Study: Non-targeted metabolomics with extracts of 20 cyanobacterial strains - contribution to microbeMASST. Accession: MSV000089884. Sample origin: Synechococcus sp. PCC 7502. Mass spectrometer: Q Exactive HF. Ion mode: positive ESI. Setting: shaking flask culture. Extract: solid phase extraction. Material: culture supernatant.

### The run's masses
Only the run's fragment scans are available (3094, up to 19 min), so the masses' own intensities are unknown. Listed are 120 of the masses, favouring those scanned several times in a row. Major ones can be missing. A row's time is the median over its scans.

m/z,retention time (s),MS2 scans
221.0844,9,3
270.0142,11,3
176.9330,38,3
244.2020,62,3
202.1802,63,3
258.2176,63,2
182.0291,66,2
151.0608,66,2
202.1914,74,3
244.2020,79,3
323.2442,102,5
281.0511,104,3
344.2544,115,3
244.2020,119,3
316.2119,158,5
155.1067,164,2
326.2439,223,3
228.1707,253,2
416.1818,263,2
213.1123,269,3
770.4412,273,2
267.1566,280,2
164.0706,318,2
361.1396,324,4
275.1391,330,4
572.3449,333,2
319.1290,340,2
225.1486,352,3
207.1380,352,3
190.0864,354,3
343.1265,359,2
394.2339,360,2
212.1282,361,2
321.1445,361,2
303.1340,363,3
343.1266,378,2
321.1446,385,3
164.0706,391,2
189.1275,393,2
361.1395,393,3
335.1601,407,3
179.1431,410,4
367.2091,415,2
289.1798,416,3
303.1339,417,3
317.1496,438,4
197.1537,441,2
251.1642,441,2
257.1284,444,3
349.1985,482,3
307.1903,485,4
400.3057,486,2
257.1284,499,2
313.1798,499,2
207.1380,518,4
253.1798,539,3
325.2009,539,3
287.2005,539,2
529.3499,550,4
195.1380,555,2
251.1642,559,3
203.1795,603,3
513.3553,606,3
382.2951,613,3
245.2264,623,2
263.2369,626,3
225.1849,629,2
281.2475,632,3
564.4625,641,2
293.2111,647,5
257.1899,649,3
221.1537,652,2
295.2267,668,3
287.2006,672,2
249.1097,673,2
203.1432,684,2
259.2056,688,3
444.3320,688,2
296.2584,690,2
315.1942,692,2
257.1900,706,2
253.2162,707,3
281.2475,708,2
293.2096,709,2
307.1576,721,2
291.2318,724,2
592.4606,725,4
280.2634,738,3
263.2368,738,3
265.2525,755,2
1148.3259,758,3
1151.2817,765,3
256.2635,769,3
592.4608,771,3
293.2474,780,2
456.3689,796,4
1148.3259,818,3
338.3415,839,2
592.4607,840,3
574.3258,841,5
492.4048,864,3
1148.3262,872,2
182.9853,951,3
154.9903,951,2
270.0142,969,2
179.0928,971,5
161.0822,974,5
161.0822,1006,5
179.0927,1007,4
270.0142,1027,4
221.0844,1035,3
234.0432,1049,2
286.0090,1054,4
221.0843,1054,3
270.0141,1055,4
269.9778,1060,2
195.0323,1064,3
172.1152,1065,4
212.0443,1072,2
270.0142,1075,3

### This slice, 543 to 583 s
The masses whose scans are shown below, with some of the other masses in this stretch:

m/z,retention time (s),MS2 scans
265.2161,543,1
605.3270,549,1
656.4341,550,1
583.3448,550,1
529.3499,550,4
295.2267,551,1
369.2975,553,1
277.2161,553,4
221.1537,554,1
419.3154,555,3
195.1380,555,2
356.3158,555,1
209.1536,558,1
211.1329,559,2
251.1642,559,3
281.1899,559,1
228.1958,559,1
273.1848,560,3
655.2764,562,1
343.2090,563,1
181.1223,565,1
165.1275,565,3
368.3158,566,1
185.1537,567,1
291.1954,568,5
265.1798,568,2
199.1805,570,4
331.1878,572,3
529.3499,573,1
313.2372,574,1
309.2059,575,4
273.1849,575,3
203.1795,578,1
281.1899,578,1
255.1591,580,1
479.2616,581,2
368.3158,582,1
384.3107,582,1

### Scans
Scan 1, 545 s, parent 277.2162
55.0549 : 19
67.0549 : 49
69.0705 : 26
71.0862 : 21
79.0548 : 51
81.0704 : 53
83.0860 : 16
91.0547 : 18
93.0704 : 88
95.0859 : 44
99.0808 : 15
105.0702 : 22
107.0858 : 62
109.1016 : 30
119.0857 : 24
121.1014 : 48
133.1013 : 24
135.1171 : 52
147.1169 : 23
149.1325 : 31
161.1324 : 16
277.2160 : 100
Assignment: Composition C18H29O2+; not identified further. (p = 1.00).
Peaks:
55.0549 = C4H7+
67.0549 = C5H7+
69.0705 = C5H9+
71.0862 = C5H11+
79.0548 = C6H7+
81.0704 = C6H9+
83.0860 = C6H11+
91.0547 = C7H7+
93.0704 = C7H9+
95.0859 = C7H11+
99.0808 = C6H11O+
105.0702 = C8H9+
107.0858 = C8H11+
109.1016 = C8H13+
119.0857 = C9H11+
121.1014 = C9H13+
133.1013 = C10H13+
135.1171 = C10H15+
147.1169 = C11H15+
149.1325 = C11H17+
161.1324 = C12H17+
277.2160 = precursor

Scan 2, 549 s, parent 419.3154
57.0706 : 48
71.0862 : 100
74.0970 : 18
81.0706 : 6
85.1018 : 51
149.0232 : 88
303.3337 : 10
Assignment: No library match. Formula: undetermined. Fragments with one fitting formula: 85.1018 C6H13+, 74.0970 C4H12N+, 71.0862 C5H11+.

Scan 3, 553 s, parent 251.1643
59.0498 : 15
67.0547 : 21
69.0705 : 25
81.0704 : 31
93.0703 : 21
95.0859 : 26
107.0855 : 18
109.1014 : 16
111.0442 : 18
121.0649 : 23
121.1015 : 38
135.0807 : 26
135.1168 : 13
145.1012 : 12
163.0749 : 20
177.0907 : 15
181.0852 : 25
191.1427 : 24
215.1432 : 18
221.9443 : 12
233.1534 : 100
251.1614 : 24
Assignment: Level 3: related to the [M+H-H2O]+ ion of 2-(6-hydroxy-6-methyloctyl)-2H-furan-5-one, CCC(C)(O)CCCCCC1C=CC(=O)O1, with +C2H2O (+42.0106 Da). That gives C15H23O3+. Treat the relationship as a lead only.
Peaks:
67.0547 = C5H7+
69.0705 = C5H9+
81.0704 = C6H9+
93.0703 = C7H9+
95.0859 = C7H11+
107.0855 = C8H11+
109.1014 = C8H13+
121.0649 = C8H9O+
121.1015 = C9H13+
135.0807 = C9H11O+
135.1168 = C10H15+
145.1012 = C11H13+
163.0749 = C10H11O2+
177.0907 = C11H13O2+
191.1427 = C13H19O+
215.1432 = C15H19O+
233.1534 = C15H21O2+

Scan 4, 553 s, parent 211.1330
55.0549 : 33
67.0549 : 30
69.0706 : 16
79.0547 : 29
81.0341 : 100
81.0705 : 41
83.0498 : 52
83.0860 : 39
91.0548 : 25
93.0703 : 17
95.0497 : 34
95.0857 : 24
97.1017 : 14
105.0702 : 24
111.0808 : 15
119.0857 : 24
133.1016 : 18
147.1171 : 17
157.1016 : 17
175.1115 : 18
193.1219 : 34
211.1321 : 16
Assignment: Composition C12H19O3+; not identified further. (p = 1.00).
Candidates for C12H18O3 [M+H]+, with the chance of each:
0.47 2-furan-octanoic acid, O=C(O)CCCCCCCc1ccco1
0.53 not listed
Peaks:
55.0549 = C4H7+
67.0549 = C5H7+
69.0706 = C5H9+
79.0547 = C6H7+
81.0341 = C5H5O+
81.0705 = C6H9+
83.0498 = C5H7O+
83.0860 = C6H11+
91.0548 = C7H7+
93.0703 = C7H9+
95.0497 = C6H7O+
95.0857 = C7H11+
97.1017 = C7H13+
105.0702 = C8H9+
111.0808 = C7H11O+
119.0857 = C9H11+
133.1016 = C10H13+
147.1171 = C11H15+
157.1016 = C12H13+
175.1115 = C12H15O+
193.1219 = C12H17O2+
211.1321 = precursor

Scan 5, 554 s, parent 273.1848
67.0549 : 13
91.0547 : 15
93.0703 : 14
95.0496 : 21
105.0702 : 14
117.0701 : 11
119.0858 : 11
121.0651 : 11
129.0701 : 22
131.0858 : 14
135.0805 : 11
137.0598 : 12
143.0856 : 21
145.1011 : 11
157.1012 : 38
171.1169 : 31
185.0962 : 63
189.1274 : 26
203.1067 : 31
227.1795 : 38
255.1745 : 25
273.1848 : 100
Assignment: Composition C18H25O2+; not identified further. (p = 1.00).
Peaks:
67.0549 = C5H7+
91.0547 = C7H7+
93.0703 = C7H9+
95.0496 = C6H7O+
105.0702 = C8H9+
117.0701 = C9H9+
119.0858 = C9H11+
121.0651 = C8H9O+
129.0701 = C10H9+
131.0858 = C10H11+
135.0805 = C9H11O+
137.0598 = C8H9O2+
143.0856 = C11H11+
145.1011 = C11H13+
157.1012 = C12H13+
171.1169 = C13H15+
185.0962 = C13H13O+
189.1274 = C13H17O+
203.1067 = C13H15O2+
227.1795 = C17H23+
255.1745 = C18H23O+
273.1848 = precursor

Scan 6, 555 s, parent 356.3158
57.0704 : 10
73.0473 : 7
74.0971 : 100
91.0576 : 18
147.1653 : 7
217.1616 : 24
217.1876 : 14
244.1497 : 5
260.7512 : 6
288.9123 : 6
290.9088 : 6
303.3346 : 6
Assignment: Composition C21H42NO3+; not identified further. (p = 0.99).
Peaks:
57.0704 = C4H9+
74.0971 = C4H12N+

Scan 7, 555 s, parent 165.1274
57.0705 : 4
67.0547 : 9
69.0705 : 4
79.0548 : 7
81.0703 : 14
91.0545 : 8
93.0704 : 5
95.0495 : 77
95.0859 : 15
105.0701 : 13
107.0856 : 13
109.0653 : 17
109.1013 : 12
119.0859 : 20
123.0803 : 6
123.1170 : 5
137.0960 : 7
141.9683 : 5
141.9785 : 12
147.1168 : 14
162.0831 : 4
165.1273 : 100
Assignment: Composition C11H17O+; not identified further. (p = 1.00).
Peaks:
57.0705 = C4H9+
67.0547 = C5H7+
69.0705 = C5H9+
79.0548 = C6H7+
81.0703 = C6H9+
91.0545 = C7H7+
93.0704 = C7H9+
95.0495 = C6H7O+
95.0859 = C7H11+
105.0701 = C8H9+
107.0856 = C8H11+
109.0653 = C7H9O+
109.1013 = C8H13+
119.0859 = C9H11+
123.0803 = C8H11O+
123.1170 = C9H15+
137.0960 = C9H13O+
147.1168 = C11H15+
165.1273 = precursor

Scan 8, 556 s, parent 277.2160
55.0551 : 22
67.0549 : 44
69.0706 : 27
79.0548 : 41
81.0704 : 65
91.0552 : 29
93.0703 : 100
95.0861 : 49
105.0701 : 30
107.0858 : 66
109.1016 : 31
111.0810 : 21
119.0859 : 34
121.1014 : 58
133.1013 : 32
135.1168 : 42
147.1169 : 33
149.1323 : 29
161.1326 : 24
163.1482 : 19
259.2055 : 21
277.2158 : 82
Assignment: Composition C18H29O2+; not identified further. (p = 1.00).
Peaks:
55.0551 = C4H7+
67.0549 = C5H7+
69.0706 = C5H9+
79.0548 = C6H7+
81.0704 = C6H9+
91.0552 = C7H7+
93.0703 = C7H9+
95.0861 = C7H11+
105.0701 = C8H9+
107.0858 = C8H11+
109.1016 = C8H13+
111.0810 = C7H11O+
119.0859 = C9H11+
121.1014 = C9H13+
133.1013 = C10H13+
135.1168 = C10H15+
147.1169 = C11H15+
149.1323 = C11H17+
161.1326 = C12H17+
163.1482 = C12H19+
259.2055 = C18H27O+
277.2158 = precursor

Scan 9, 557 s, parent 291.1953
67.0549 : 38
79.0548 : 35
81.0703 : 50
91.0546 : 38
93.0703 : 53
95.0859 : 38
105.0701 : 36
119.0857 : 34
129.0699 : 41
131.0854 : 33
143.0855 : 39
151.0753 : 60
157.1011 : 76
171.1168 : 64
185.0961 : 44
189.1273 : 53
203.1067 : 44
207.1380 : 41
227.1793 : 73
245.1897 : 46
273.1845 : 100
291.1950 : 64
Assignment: Composition C18H27O3+; not identified further. (p = 0.99).
Peaks:
67.0549 = C5H7+
79.0548 = C6H7+
81.0703 = C6H9+
91.0546 = C7H7+
93.0703 = C7H9+
95.0859 = C7H11+
105.0701 = C8H9+
119.0857 = C9H11+
129.0699 = C10H9+
131.0854 = C10H11+
143.0855 = C11H11+
151.0753 = C9H11O2+
157.1011 = C12H13+
171.1168 = C13H15+
189.1273 = C13H17O+
203.1067 = C13H15O2+
207.1380 = C13H19O2+
227.1793 = C17H23+
291.1950 = precursor

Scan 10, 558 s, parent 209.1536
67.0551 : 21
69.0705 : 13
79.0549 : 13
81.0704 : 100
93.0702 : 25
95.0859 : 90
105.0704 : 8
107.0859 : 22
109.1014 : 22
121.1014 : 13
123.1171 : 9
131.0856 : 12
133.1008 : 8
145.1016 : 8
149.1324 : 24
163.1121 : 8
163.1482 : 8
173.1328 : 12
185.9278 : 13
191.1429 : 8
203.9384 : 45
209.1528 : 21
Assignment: Composition C13H21O2+; not identified further. (p = 1.00).
Peaks:
67.0551 = C5H7+
69.0705 = C5H9+
79.0549 = C6H7+
81.0704 = C6H9+
93.0702 = C7H9+
95.0859 = C7H11+
105.0704 = C8H9+
107.0859 = C8H11+
109.1014 = C8H13+
121.1014 = C9H13+
123.1171 = C9H15+
131.0856 = C10H11+
133.1008 = C10H13+
145.1016 = C11H13+
149.1324 = C11H17+
163.1121 = C11H15O+
163.1482 = C12H19+
173.1328 = C13H17+
191.1429 = C13H19O+
209.1528 = precursor

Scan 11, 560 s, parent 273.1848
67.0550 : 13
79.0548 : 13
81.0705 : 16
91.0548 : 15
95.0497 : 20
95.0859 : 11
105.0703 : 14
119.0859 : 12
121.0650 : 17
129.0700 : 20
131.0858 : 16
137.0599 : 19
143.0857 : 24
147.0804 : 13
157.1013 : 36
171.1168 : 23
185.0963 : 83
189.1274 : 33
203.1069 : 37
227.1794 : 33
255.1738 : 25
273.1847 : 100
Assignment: Composition C18H25O2+; not identified further. (p = 1.00).
Peaks:
67.0550 = C5H7+
79.0548 = C6H7+
81.0705 = C6H9+
91.0548 = C7H7+
95.0497 = C6H7O+
95.0859 = C7H11+
105.0703 = C8H9+
119.0859 = C9H11+
121.0650 = C8H9O+
129.0700 = C10H9+
131.0858 = C10H11+
137.0599 = C8H9O2+
143.0857 = C11H11+
147.0804 = C10H11O+
157.1013 = C12H13+
171.1168 = C13H15+
185.0963 = C13H13O+
189.1274 = C13H17O+
203.1069 = C13H15O2+
227.1794 = C17H23+
273.1847 = precursor

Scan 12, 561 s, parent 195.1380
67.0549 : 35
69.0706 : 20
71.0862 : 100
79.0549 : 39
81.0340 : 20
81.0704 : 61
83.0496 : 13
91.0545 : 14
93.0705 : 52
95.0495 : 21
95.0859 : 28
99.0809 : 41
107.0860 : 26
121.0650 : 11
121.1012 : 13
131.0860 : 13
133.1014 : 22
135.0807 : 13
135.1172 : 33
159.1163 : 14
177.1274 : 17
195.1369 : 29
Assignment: Composition C12H19O2+; not identified further. (p = 1.00).
Peaks:
67.0549 = C5H7+
69.0706 = C5H9+
71.0862 = C5H11+
79.0549 = C6H7+
81.0340 = C5H5O+
81.0704 = C6H9+
83.0496 = C5H7O+
91.0545 = C7H7+
93.0705 = C7H9+
95.0495 = C6H7O+
95.0859 = C7H11+
99.0809 = C6H11O+
107.0860 = C8H11+
121.0650 = C8H9O+
121.1012 = C9H13+
131.0860 = C10H11+
133.1014 = C10H13+
135.0807 = C9H11O+
135.1172 = C10H15+
159.1163 = C12H15+
177.1274 = C12H17O+
195.1369 = precursor

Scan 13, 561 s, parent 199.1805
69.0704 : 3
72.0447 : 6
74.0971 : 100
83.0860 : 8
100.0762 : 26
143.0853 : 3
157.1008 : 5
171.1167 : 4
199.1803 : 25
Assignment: Ion C11H23N2O+, likely [M+H]+ of C11H22N2O; structure open. (p = 0.95). Likely class: Organic carbonic acids and derivatives.
Candidates for C11H22N2O [M+H]+, with the chance of each:
0.20 3-cyclohexyl-1,1-diethylurea, CCN(CC)C(=O)NC1CCCCC1
0.80 not listed
Peaks:
72.0447 = C3H6NO+
74.0971 = C4H12N+
83.0860 = C6H11+
100.0762 = C5H10NO+
199.1803 = precursor

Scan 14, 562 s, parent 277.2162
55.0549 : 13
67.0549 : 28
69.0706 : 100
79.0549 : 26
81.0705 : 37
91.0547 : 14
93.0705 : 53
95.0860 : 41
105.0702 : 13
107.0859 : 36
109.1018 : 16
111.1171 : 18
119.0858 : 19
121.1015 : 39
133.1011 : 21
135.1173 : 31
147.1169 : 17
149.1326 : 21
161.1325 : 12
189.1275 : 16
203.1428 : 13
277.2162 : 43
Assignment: Composition C18H29O2+; not identified further. (p = 1.00).
Peaks:
55.0549 = C4H7+
67.0549 = C5H7+
69.0706 = C5H9+
79.0549 = C6H7+
81.0705 = C6H9+
91.0547 = C7H7+
93.0705 = C7H9+
95.0860 = C7H11+
105.0702 = C8H9+
107.0859 = C8H11+
109.1018 = C8H13+
111.1171 = C8H15+
119.0858 = C9H11+
121.1015 = C9H13+
133.1011 = C10H13+
135.1173 = C10H15+
147.1169 = C11H15+
149.1326 = C11H17+
161.1325 = C12H17+
189.1275 = C13H17O+
203.1428 = C14H19O+
277.2162 = precursor

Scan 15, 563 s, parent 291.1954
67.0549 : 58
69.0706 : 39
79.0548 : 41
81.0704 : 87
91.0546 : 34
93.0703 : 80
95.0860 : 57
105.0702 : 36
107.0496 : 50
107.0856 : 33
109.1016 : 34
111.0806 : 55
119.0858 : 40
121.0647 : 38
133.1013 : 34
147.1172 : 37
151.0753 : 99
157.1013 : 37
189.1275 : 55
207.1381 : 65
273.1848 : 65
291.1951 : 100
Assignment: Composition C18H27O3+; not identified further. (p = 1.00).
Peaks:
67.0549 = C5H7+
69.0706 = C5H9+
79.0548 = C6H7+
81.0704 = C6H9+
91.0546 = C7H7+
93.0703 = C7H9+
95.0860 = C7H11+
105.0702 = C8H9+
107.0496 = C7H7O+
107.0856 = C8H11+
109.1016 = C8H13+
111.0806 = C7H11O+
119.0858 = C9H11+
121.0647 = C8H9O+
133.1013 = C10H13+
147.1172 = C11H15+
151.0753 = C9H11O2+
157.1013 = C12H13+
189.1275 = C13H17O+
207.1381 = C13H19O2+
273.1848 = C18H25O2+
291.1951 = precursor

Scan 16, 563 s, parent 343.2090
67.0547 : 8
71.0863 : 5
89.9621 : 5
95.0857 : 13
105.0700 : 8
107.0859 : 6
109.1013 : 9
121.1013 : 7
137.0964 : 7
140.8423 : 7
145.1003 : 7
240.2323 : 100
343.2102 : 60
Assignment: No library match. Formula: undetermined. Fragments with one fitting formula: 137.0964 C9H13O+, 121.1013 C9H13+, 109.1013 C8H13+, 107.0859 C8H11+, 105.0700 C8H9+, 95.0857 C7H11+, 67.0547 C5H7+.

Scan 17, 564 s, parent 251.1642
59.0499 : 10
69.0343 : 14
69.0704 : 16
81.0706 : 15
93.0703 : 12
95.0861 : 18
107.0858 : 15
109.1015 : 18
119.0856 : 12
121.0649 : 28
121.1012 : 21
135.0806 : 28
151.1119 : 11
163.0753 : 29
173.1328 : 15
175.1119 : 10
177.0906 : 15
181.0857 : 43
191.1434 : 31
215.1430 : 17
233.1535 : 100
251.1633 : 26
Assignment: Ion C15H23O3+, likely [M+H]+ of C15H22O3; structure open. (p = 0.92).
Peaks:
59.0499 = C3H7O+
69.0343 = C4H5O+
69.0704 = C5H9+
81.0706 = C6H9+
93.0703 = C7H9+
95.0861 = C7H11+
107.0858 = C8H11+
109.1015 = C8H13+
119.0856 = C9H11+
121.0649 = C8H9O+
121.1012 = C9H13+
135.0806 = C9H11O+
151.1119 = C10H15O+
163.0753 = C10H11O2+
173.1328 = C13H17+
175.1119 = C12H15O+
177.0906 = C11H13O2+
181.0857 = C10H13O3+
191.1434 = C13H19O+
215.1430 = C15H19O+
233.1535 = C15H21O2+
251.1633 = precursor

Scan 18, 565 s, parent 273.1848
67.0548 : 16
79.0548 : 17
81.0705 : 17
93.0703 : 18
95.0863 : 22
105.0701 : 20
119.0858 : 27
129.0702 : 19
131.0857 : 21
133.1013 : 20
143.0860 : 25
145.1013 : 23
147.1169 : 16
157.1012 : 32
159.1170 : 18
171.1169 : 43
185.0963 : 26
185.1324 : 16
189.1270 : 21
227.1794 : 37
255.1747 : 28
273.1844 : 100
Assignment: Composition C18H25O2+; not identified further. (p = 1.00).
Peaks:
67.0548 = C5H7+
79.0548 = C6H7+
81.0705 = C6H9+
93.0703 = C7H9+
95.0863 = C7H11+
105.0701 = C8H9+
119.0858 = C9H11+
129.0702 = C10H9+
131.0857 = C10H11+
133.1013 = C10H13+
143.0860 = C11H11+
145.1013 = C11H13+
147.1169 = C11H15+
157.1012 = C12H13+
159.1170 = C12H15+
171.1169 = C13H15+
185.0963 = C13H13O+
185.1324 = C14H17+
189.1270 = C13H17O+
227.1794 = C17H23+
255.1747 = C18H23O+
273.1844 = precursor

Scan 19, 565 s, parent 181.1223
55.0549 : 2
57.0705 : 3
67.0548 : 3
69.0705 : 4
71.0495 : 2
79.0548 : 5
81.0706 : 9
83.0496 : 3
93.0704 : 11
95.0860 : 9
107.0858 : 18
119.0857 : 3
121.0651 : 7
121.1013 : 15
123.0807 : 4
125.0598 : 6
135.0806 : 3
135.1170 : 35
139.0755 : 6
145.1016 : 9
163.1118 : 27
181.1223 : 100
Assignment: Putatively Dihydroactinidiolide (C11H16O2, [M+H]+): CC1(C)CCCC2(C)OC(=O)C=C12 A positional isomer or stereoisomer could give the same spectrum. Compound class: Organoheterocyclic compounds / Benzofurans.
Peaks:
55.0549 = C4H7+
57.0705 = C4H9+
67.0548 = C5H7+
69.0705 = C5H9+
79.0548 = C6H7+
81.0706 = C6H9+
93.0704 = C7H9+
95.0860 = C7H11+
107.0858 = C8H11+
119.0857 = C9H11+
121.0651 = C8H9O+
121.1013 = C9H13+
123.0807 = C8H11O+
125.0598 = C7H9O2+
135.1170 = C10H15+
139.0755 = C8H11O2+
145.1016 = C11H13+
163.1118 = C11H15O+
181.1223 = precursor

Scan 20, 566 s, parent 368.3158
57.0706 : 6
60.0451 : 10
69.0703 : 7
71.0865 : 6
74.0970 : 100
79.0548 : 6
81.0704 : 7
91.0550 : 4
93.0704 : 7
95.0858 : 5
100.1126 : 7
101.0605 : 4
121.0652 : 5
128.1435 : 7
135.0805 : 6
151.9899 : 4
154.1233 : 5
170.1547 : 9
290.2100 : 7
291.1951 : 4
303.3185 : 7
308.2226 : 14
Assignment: Tentative composition C22H42NO3+. (p = 0.86).
Peaks:
57.0706 = C4H9+
60.0451 = C2H6NO+
69.0703 = C5H9+
71.0865 = C5H11+
74.0970 = C4H12N+
79.0548 = C6H7+
81.0704 = C6H9+
91.0550 = C7H7+
93.0704 = C7H9+
95.0858 = C7H11+
100.1126 = C6H14N+
101.0605 = C5H9O2+
121.0652 = C8H9O+
128.1435 = C8H18N+
135.0805 = C9H11O+
154.1233 = C9H16NO+
170.1547 = C10H20NO+

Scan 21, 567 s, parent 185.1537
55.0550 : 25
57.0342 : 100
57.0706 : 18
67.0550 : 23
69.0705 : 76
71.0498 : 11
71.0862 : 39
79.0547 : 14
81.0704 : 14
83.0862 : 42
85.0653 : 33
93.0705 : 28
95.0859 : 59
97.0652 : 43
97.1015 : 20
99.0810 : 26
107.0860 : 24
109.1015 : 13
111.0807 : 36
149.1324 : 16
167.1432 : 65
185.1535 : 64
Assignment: Ion C11H21O2+, likely [M+H]+ of C11H20O2; structure open. (p = 0.87).
Peaks:
55.0550 = C4H7+
57.0342 = C3H5O+
57.0706 = C4H9+
67.0550 = C5H7+
69.0705 = C5H9+
71.0498 = C4H7O+
71.0862 = C5H11+
79.0547 = C6H7+
81.0704 = C6H9+
83.0862 = C6H11+
85.0653 = C5H9O+
93.0705 = C7H9+
95.0859 = C7H11+
97.0652 = C6H9O+
97.1015 = C7H13+
99.0810 = C6H11O+
107.0860 = C8H11+
109.1015 = C8H13+
111.0807 = C7H11O+
149.1324 = C11H17+
167.1432 = C11H19O+
185.1535 = precursor

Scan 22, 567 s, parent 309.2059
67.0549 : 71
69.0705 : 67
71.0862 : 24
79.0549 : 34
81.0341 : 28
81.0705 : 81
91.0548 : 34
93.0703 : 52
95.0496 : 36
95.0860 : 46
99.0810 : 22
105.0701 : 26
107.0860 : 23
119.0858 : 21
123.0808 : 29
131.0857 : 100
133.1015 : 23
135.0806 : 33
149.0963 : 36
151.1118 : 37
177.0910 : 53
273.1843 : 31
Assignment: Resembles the [M+H]+ spectrum of FA 18:3;O (m/z 295.2268); the precursor differs by +O -H2. So [M+H]+ of C18H28O4. Most simply CH2 oxidized to a carbonyl, position undetermined. The link is tentative.
Peaks:
67.0549 = C5H7+
69.0705 = C5H9+
71.0862 = C5H11+
79.0549 = C6H7+
81.0341 = C5H5O+
81.0705 = C6H9+
91.0548 = C7H7+
93.0703 = C7H9+
95.0496 = C6H7O+
95.0860 = C7H11+
99.0810 = C6H11O+
105.0701 = C8H9+
107.0860 = C8H11+
119.0858 = C9H11+
123.0808 = C8H11O+
131.0857 = C10H11+
133.1015 = C10H13+
135.0806 = C9H11O+
149.0963 = C10H13O+
151.1118 = C10H15O+

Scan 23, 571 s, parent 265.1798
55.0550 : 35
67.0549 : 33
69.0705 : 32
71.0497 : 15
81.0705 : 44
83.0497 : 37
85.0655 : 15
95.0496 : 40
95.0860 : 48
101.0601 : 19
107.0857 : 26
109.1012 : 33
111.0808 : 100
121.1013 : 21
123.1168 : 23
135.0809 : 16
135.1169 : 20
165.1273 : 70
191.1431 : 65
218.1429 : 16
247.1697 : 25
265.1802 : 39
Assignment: Composition C16H25O3+; not identified further. (p = 0.99).
Peaks:
55.0550 = C4H7+
67.0549 = C5H7+
69.0705 = C5H9+
71.0497 = C4H7O+
81.0705 = C6H9+
83.0497 = C5H7O+
85.0655 = C5H9O+
95.0496 = C6H7O+
95.0860 = C7H11+
101.0601 = C5H9O2+
107.0857 = C8H11+
109.1012 = C8H13+
111.0808 = C7H11O+
121.1013 = C9H13+
123.1168 = C9H15+
135.0809 = C9H11O+
135.1169 = C10H15+
165.1273 = C11H17O+
191.1431 = C13H19O+
247.1697 = C16H23O2+
265.1802 = precursor

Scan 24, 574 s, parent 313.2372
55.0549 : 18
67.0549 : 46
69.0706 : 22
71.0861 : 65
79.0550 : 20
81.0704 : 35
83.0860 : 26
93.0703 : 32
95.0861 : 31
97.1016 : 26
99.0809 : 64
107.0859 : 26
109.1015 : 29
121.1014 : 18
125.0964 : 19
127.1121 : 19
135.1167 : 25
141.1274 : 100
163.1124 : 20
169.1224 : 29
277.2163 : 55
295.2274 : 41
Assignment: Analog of FA 18:2;O; mass difference +15.9949, +O. Formula C18H32O4, [M+H]+. Reads as an extra oxygen (hydroxylated or oxidized form). The link is tentative.
Peaks:
55.0549 = C4H7+
67.0549 = C5H7+
69.0706 = C5H9+
71.0861 = C5H11+
79.0550 = C6H7+
81.0704 = C6H9+
83.0860 = C6H11+
93.0703 = C7H9+
95.0861 = C7H11+
97.1016 = C7H13+
99.0809 = C6H11O+
107.0859 = C8H11+
109.1015 = C8H13+
121.1014 = C9H13+
125.0964 = C8H13O+
127.1121 = C8H15O+
135.1167 = C10H15+
163.1124 = C11H15O+
169.1224 = C10H17O2+
277.2163 = C18H29O2+
295.2274 = C18H31O3+

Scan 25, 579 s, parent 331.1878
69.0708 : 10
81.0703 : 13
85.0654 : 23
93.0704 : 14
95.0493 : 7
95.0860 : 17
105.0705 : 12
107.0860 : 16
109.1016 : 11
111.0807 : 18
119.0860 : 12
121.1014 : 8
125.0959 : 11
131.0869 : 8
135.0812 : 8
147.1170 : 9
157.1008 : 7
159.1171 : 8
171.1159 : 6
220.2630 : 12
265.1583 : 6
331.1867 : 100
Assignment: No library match. Formula: undetermined. Fragments with one fitting formula: 159.1171 C12H15+, 147.1170 C11H15+, 135.0812 C9H11O+, 121.1014 C9H13+, 119.0860 C9H11+, 111.0807 C7H11O+, 109.1016 C8H13+, 107.0860 C8H11+, 105.0705 C8H9+, 95.0860 C7H11+, 95.0493 C6H7O+, 93.0704 C7H9+, 85.0654 C5H9O+, 81.0703 C6H9+.

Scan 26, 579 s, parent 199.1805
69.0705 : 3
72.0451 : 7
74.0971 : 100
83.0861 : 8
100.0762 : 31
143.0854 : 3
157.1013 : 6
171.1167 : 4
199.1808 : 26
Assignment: Ion C11H23N2O+, likely [M+H]+ of C11H22N2O; structure open. (p = 0.95). Likely class: Organic carbonic acids and derivatives.
Candidates for C11H22N2O [M+H]+, with the chance of each:
0.20 3-cyclohexyl-1,1-diethylurea, CCN(CC)C(=O)NC1CCCCC1
0.80 not listed
Peaks:
72.0451 = C3H6NO+
74.0971 = C4H12N+
83.0861 = C6H11+
100.0762 = C5H10NO+
199.1808 = precursor

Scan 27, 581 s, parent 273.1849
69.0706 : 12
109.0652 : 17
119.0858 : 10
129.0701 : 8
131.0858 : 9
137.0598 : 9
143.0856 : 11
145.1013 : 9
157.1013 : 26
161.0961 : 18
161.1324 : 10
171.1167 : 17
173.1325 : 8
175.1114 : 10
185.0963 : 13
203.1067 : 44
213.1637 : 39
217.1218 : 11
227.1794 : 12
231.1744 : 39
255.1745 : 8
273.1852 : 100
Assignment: Composition C18H25O2+; not identified further. (p = 1.00).
Peaks:
69.0706 = C5H9+
109.0652 = C7H9O+
119.0858 = C9H11+
129.0701 = C10H9+
131.0858 = C10H11+
137.0598 = C8H9O2+
143.0856 = C11H11+
145.1013 = C11H13+
157.1013 = C12H13+
161.0961 = C11H13O+
161.1324 = C12H17+
171.1167 = C13H15+
173.1325 = C13H17+
175.1114 = C12H15O+
185.0963 = C13H13O+
203.1067 = C13H15O2+
213.1637 = C16H21+
227.1794 = C17H23+
231.1744 = C16H23O+
255.1745 = C18H23O+
273.1852 = precursor

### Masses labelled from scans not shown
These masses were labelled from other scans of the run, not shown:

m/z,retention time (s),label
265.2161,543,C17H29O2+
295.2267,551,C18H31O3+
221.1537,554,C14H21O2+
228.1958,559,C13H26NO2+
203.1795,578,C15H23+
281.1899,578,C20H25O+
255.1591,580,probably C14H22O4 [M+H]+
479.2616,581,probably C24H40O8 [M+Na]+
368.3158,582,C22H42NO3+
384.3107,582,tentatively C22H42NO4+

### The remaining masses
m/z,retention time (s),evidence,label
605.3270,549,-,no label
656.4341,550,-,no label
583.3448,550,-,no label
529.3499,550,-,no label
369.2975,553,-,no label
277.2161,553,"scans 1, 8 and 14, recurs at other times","C18H29O2+ (perhaps background, or a peak's tail)"
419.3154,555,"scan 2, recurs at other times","no label (perhaps background, or a peak's tail)"
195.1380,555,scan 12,C12H19O2+
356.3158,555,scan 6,C21H42NO3+
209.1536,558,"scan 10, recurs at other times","C13H21O2+ (perhaps background, or a peak's tail)"
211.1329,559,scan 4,C12H19O3+
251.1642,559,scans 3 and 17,probably C15H22O3 [M+H]+
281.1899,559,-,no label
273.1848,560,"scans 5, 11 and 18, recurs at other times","C18H25O2+ (perhaps background, or a peak's tail)"
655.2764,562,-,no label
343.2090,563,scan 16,no label
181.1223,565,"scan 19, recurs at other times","putatively Dihydroactinidiolide, C11H16O2 [M+H]+ (perhaps background, or a peak's tail)"
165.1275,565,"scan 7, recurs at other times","C11H17O+ (perhaps background, or a peak's tail)"
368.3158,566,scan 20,tentatively C22H42NO3+
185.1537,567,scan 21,probably C11H20O2 [M+H]+
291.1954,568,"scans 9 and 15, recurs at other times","C18H27O3+ (perhaps background, or a peak's tail)"
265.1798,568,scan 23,C16H25O3+
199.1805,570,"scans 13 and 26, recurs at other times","probably C11H22N2O [M+H]+ (perhaps background, or a peak's tail)"
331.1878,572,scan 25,no label
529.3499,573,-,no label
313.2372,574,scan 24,probably C18H32O4 [M+H]+
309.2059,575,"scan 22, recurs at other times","probably C18H28O4 [M+H]+ (perhaps background, or a peak's tail)"
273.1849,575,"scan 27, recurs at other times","C18H25O2+ (perhaps background, or a peak's tail)"